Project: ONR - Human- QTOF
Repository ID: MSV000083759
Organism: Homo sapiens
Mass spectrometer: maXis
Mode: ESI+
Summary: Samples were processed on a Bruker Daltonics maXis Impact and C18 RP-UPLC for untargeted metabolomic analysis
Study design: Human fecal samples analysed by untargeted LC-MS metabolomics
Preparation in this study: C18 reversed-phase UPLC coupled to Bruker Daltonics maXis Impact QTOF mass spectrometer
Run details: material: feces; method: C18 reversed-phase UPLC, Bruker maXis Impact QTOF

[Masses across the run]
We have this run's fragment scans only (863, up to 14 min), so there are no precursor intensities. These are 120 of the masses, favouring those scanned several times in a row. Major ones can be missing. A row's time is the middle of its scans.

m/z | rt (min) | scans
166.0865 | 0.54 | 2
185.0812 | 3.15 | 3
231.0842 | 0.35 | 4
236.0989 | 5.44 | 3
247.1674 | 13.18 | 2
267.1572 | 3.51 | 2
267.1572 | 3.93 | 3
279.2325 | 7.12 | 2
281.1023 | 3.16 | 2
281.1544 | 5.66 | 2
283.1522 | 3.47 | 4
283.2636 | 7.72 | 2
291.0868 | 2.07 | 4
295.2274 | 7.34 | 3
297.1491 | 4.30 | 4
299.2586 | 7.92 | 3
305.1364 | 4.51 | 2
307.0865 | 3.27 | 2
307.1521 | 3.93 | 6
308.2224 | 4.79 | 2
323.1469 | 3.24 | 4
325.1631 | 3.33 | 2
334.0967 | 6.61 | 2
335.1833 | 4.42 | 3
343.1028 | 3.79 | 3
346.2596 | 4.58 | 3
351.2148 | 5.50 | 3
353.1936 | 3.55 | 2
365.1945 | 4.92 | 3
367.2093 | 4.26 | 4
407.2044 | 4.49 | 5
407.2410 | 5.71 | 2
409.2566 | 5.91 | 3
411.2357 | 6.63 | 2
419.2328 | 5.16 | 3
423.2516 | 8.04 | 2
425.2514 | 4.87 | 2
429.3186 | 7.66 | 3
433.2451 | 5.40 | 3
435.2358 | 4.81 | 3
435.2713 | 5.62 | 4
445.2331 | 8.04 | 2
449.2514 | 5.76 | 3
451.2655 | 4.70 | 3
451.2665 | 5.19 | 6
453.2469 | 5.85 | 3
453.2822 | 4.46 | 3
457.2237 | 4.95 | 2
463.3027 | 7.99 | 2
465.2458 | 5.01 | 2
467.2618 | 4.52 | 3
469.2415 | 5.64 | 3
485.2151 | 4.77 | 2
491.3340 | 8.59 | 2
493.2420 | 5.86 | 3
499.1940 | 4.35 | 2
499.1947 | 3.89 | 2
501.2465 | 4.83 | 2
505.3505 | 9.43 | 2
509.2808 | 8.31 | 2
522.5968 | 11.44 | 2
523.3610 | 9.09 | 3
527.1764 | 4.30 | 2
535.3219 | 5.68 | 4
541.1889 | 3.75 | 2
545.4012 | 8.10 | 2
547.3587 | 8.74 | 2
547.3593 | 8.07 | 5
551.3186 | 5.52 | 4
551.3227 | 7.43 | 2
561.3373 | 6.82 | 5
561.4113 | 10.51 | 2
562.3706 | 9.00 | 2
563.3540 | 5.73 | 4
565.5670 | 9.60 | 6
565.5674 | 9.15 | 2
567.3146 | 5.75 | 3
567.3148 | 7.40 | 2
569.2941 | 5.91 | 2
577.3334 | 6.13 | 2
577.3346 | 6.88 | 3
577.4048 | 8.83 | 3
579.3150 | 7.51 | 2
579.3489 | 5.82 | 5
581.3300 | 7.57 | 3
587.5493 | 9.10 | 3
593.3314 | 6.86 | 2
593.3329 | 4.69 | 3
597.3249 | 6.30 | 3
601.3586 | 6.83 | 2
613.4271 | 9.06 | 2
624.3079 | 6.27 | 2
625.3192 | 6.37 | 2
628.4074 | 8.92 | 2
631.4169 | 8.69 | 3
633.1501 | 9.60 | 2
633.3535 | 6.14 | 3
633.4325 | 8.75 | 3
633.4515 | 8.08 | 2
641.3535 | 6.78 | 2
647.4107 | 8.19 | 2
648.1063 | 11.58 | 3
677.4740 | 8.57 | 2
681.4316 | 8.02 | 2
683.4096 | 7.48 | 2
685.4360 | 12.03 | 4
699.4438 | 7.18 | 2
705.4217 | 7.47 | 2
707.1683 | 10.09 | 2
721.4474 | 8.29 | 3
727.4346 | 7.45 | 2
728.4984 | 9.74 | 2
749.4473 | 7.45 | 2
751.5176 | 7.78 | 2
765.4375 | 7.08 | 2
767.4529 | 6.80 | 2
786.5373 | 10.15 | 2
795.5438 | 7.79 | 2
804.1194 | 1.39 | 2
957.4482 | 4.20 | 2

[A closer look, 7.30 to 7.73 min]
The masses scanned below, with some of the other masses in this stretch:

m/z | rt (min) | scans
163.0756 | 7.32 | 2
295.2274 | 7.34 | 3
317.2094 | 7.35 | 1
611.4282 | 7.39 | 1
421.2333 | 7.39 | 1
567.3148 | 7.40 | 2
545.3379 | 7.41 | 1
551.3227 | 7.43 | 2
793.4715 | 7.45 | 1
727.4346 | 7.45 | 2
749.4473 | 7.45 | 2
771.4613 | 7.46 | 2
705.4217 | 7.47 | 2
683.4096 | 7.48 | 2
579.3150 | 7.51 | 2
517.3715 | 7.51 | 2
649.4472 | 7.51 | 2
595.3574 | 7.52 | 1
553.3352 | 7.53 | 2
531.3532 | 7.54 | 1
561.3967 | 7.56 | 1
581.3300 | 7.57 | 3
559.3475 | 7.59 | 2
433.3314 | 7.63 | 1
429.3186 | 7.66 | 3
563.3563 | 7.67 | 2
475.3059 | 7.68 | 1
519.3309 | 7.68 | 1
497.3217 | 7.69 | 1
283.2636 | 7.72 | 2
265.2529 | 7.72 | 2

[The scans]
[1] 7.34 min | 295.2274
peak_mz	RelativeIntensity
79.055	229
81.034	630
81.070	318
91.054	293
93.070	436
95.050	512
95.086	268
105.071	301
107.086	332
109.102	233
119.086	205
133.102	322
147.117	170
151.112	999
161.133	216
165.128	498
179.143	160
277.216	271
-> Assigned product ions: 165.128 C11H17O+, 151.112 C10H15O+, 107.086 C8H11+, 95.050 C6H7O+, 93.070 C7H9+, 81.034 C5H5O+. Tentatively the lipid FA 18:3;O (C18H30O3, [M+H]+).

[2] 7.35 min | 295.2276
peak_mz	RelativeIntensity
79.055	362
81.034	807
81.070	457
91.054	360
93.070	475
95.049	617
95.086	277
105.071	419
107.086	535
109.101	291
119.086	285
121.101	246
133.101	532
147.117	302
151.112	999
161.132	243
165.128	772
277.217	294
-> Fragment formulas: 165.128 C11H17O+, 151.112 C10H15O+, 133.101 C10H13+, 107.086 C8H11+, 95.049 C6H7O+, 81.034 C5H5O+. Tentatively the lipid FA 18:3;O (C18H30O3, [M+H]+).

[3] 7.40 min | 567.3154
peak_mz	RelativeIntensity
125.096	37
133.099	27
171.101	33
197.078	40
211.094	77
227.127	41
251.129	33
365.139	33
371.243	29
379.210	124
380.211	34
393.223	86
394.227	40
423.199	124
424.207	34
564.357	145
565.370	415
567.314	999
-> Peaks explained: 423.199 C20H32NaO8+, 379.210 C19H32NaO6+, 251.129 C14H19O4+, 211.094 C9H16NaO4+, 197.078 C8H14NaO4+, 125.096 C8H13O+. Tentative composition C28H48NaO10+.

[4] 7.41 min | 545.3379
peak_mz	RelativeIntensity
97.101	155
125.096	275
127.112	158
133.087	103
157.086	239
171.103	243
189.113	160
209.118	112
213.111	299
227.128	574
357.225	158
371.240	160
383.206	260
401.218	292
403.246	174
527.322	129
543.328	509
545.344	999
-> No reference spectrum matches. No confident formula. Low-mass fragments fit 157.086 C8H13O3+, 133.087 C6H13O3+, 127.112 C8H15O+, 125.096 C8H13O+, 97.101 C7H13+. Often a marker: 133.087 (polyethylene glycol unit); isomers are possible.

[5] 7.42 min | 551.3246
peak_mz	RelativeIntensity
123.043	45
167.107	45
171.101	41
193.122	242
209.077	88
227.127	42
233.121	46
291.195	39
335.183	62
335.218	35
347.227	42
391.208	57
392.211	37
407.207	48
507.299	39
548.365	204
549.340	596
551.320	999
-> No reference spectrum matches. No confident formula. Low-mass fragments fit 167.107 C10H15O2+.

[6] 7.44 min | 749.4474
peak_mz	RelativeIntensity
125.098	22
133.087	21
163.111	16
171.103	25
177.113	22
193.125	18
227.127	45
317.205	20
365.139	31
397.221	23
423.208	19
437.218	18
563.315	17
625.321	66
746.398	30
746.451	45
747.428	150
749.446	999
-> Tentative composition C41H65O12+. This scan alone may not settle the call.

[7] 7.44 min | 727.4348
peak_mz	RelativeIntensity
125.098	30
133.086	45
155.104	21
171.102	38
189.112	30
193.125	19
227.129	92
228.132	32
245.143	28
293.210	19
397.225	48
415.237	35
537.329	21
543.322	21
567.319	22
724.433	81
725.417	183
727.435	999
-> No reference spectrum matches. No confident formula. Low-mass fragments fit 171.102 C9H15O3+, 133.086 C6H13O3+. Often a marker: 133.086 (polyethylene glycol unit); isomers are possible.

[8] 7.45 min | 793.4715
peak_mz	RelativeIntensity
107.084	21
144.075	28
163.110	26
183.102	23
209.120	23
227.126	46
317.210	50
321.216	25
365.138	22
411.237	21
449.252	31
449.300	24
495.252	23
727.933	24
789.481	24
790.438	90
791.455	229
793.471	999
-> Peaks explained: 317.210 C18H30NaO3+, 227.126 C10H20NaO4+. Tentative composition C41H70NaO13+.

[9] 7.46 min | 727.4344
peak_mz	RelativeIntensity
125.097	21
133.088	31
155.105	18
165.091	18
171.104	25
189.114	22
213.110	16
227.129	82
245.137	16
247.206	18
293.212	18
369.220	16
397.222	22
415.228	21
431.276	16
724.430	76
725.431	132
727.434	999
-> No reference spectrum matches. No confident formula. Low-mass fragments fit 125.097 C8H13O+.

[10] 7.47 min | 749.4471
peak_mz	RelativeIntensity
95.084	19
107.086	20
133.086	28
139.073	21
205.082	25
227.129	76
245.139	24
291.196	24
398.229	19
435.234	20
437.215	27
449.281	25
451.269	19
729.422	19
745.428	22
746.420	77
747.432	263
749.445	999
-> Tentative composition C41H65O12+. This scan alone may not settle the call.

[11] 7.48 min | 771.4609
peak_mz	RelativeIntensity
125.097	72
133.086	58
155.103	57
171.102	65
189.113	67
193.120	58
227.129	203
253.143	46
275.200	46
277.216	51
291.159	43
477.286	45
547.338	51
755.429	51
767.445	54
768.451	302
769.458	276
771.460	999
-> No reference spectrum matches. No confident formula. Low-mass fragments fit 171.102 C9H15O3+, 133.086 C6H13O3+, 125.097 C8H13O+. Often a marker: 133.086 (polyethylene glycol unit); isomers are possible.

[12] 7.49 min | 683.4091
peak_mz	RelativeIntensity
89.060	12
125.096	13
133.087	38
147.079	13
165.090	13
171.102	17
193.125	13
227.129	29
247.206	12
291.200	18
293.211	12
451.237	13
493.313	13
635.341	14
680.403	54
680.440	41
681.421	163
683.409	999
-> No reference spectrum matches. No confident formula. Low-mass fragments fit 171.102 C9H15O3+, 125.096 C8H13O+, 89.060 C4H9O2+.

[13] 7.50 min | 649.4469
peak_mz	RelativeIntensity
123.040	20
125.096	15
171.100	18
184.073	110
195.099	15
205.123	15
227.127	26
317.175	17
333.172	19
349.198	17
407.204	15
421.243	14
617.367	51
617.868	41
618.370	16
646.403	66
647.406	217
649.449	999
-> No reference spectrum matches. No confident formula. Low-mass fragments fit 125.096 C8H13O+.

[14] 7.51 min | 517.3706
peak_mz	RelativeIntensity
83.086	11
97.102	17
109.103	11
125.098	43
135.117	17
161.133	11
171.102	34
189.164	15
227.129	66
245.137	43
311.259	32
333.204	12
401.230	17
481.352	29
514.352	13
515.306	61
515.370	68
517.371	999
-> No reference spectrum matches. No confident formula. Low-mass fragments fit 171.102 C9H15O3+, 161.133 C12H17+, 135.117 C10H15+, 97.102 C7H13+, 83.086 C6H11+.

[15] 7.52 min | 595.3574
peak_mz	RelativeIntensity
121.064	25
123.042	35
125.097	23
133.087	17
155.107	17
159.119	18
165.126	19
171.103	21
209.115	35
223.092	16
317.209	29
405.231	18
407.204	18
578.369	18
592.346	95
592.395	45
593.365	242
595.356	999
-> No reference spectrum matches. No confident formula. Low-mass fragments fit 155.107 C9H15O2+, 133.087 C6H13O3+, 125.097 C8H13O+.

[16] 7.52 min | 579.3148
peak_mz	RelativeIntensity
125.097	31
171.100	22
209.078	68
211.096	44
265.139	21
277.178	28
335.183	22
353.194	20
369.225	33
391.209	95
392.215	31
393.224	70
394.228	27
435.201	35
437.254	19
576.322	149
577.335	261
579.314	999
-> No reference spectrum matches. No confident formula.

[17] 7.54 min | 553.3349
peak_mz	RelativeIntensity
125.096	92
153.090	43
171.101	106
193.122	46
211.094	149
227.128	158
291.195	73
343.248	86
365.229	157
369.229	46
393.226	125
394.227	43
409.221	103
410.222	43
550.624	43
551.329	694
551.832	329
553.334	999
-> Peaks explained: 227.128 C12H19O4+, 211.094 C9H16NaO4+. Tentative composition C28H50NaO9+.

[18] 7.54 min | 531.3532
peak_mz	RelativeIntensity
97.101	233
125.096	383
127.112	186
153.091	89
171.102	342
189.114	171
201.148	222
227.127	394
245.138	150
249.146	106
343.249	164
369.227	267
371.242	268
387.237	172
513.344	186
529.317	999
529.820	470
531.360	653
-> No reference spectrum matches. No confident formula. Mass differences fit H2O to 513.344. Low-mass fragments fit 171.102 C9H15O3+, 153.091 C9H13O2+, 127.112 C8H15O+, 97.101 C7H13+.

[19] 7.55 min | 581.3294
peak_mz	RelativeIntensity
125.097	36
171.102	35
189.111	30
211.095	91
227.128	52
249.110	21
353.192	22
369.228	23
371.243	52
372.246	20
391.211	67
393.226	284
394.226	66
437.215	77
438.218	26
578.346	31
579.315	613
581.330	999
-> Fragment formulas: 393.226 C20H34NaO6+, 211.095 C9H16NaO4+. The ion is C29H50NaO10+.

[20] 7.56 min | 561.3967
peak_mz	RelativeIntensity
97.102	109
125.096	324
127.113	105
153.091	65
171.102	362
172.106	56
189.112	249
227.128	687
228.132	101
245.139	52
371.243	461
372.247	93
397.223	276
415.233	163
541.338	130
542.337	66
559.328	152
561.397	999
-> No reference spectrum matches. No confident formula. Low-mass fragments fit 171.102 C9H15O3+, 125.096 C8H13O+.

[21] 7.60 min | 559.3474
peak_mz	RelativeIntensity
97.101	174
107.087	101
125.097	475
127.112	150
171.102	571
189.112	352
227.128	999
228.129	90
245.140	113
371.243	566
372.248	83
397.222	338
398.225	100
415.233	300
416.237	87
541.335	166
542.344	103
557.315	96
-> Fragment formulas: 371.243 C20H35O6+, 227.128 C12H19O4+, 171.102 C9H15O3+, 125.097 C8H13O+. Tentative composition C29H51O10+.

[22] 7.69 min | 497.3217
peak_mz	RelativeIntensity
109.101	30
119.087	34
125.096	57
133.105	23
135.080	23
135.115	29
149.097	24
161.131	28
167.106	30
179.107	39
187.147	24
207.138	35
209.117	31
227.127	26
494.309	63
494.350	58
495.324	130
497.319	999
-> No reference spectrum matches. No confident formula. Low-mass fragments fit 149.097 C10H13O+, 135.080 C9H11O+, 125.096 C8H13O+, 109.101 C8H13+.

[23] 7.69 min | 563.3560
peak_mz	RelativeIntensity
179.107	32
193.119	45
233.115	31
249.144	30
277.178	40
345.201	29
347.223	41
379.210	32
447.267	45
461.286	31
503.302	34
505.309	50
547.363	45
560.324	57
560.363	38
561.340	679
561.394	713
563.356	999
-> Tentative composition C30H52NaO8+. This scan alone may not settle the call.

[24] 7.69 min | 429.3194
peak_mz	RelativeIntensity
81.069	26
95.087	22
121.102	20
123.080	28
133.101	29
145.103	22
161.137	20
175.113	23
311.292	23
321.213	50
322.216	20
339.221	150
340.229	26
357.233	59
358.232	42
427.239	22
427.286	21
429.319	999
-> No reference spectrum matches. No confident formula. Low-mass fragments fit 123.080 C8H11O+, 121.102 C9H13+.

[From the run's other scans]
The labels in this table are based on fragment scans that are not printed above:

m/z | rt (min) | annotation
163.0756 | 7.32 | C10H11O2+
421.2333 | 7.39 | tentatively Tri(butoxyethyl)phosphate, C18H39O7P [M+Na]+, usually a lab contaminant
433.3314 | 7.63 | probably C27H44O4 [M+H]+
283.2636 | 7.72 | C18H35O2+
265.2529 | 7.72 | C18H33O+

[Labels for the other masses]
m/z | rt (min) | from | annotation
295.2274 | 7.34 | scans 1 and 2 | tentatively FA 18:3;O, C18H30O3 [M+H]+
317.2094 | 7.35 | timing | probably [M+Na]+ of the molecule that gives 295.2274 (tentatively FA 18:3;O)
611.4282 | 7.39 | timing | probably [2M+Na]+ of the molecule that gives 295.2274 (tentatively FA 18:3;O)
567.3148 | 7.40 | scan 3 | tentatively C28H48NaO10+
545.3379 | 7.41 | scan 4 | unknown
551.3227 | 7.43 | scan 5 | unknown
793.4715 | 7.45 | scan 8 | tentatively C41H70NaO13+, in a PEG-type series, so probably a contaminant
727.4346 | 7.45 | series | likely an ethoxylated polymer, in a series 44.026 Da apart in neutral mass
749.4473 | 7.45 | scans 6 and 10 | tentatively C41H65O12+, in a PEG-type series, so probably a contaminant
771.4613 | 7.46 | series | likely an ethoxylated polymer, in a series 44.026 Da apart in neutral mass
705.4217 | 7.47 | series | likely an ethoxylated polymer, in a series 44.026 Da apart in neutral mass
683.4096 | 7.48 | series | likely an ethoxylated polymer, in a series 44.026 Da apart in neutral mass
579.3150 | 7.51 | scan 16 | unknown
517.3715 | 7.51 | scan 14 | unknown
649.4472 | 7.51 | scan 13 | unknown
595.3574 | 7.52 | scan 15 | unknown
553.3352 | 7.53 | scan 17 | tentatively C28H50NaO9+
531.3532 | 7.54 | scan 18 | unknown
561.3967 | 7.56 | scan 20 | unknown
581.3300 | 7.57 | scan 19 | probably C29H50NaO10+
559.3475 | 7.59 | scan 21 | tentatively C29H51O10+
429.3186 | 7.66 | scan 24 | unknown
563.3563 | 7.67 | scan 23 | tentatively C30H52NaO8+
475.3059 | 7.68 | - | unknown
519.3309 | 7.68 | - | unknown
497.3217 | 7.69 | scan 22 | unknown

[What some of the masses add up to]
- At 7.34 min, 3 masses probably come from one molecule, tentatively FA 18:3;O (C18H30O3): 295.2274 [M+H]+, 317.2094 [M+Na]+ and 611.4282 [2M+Na]+.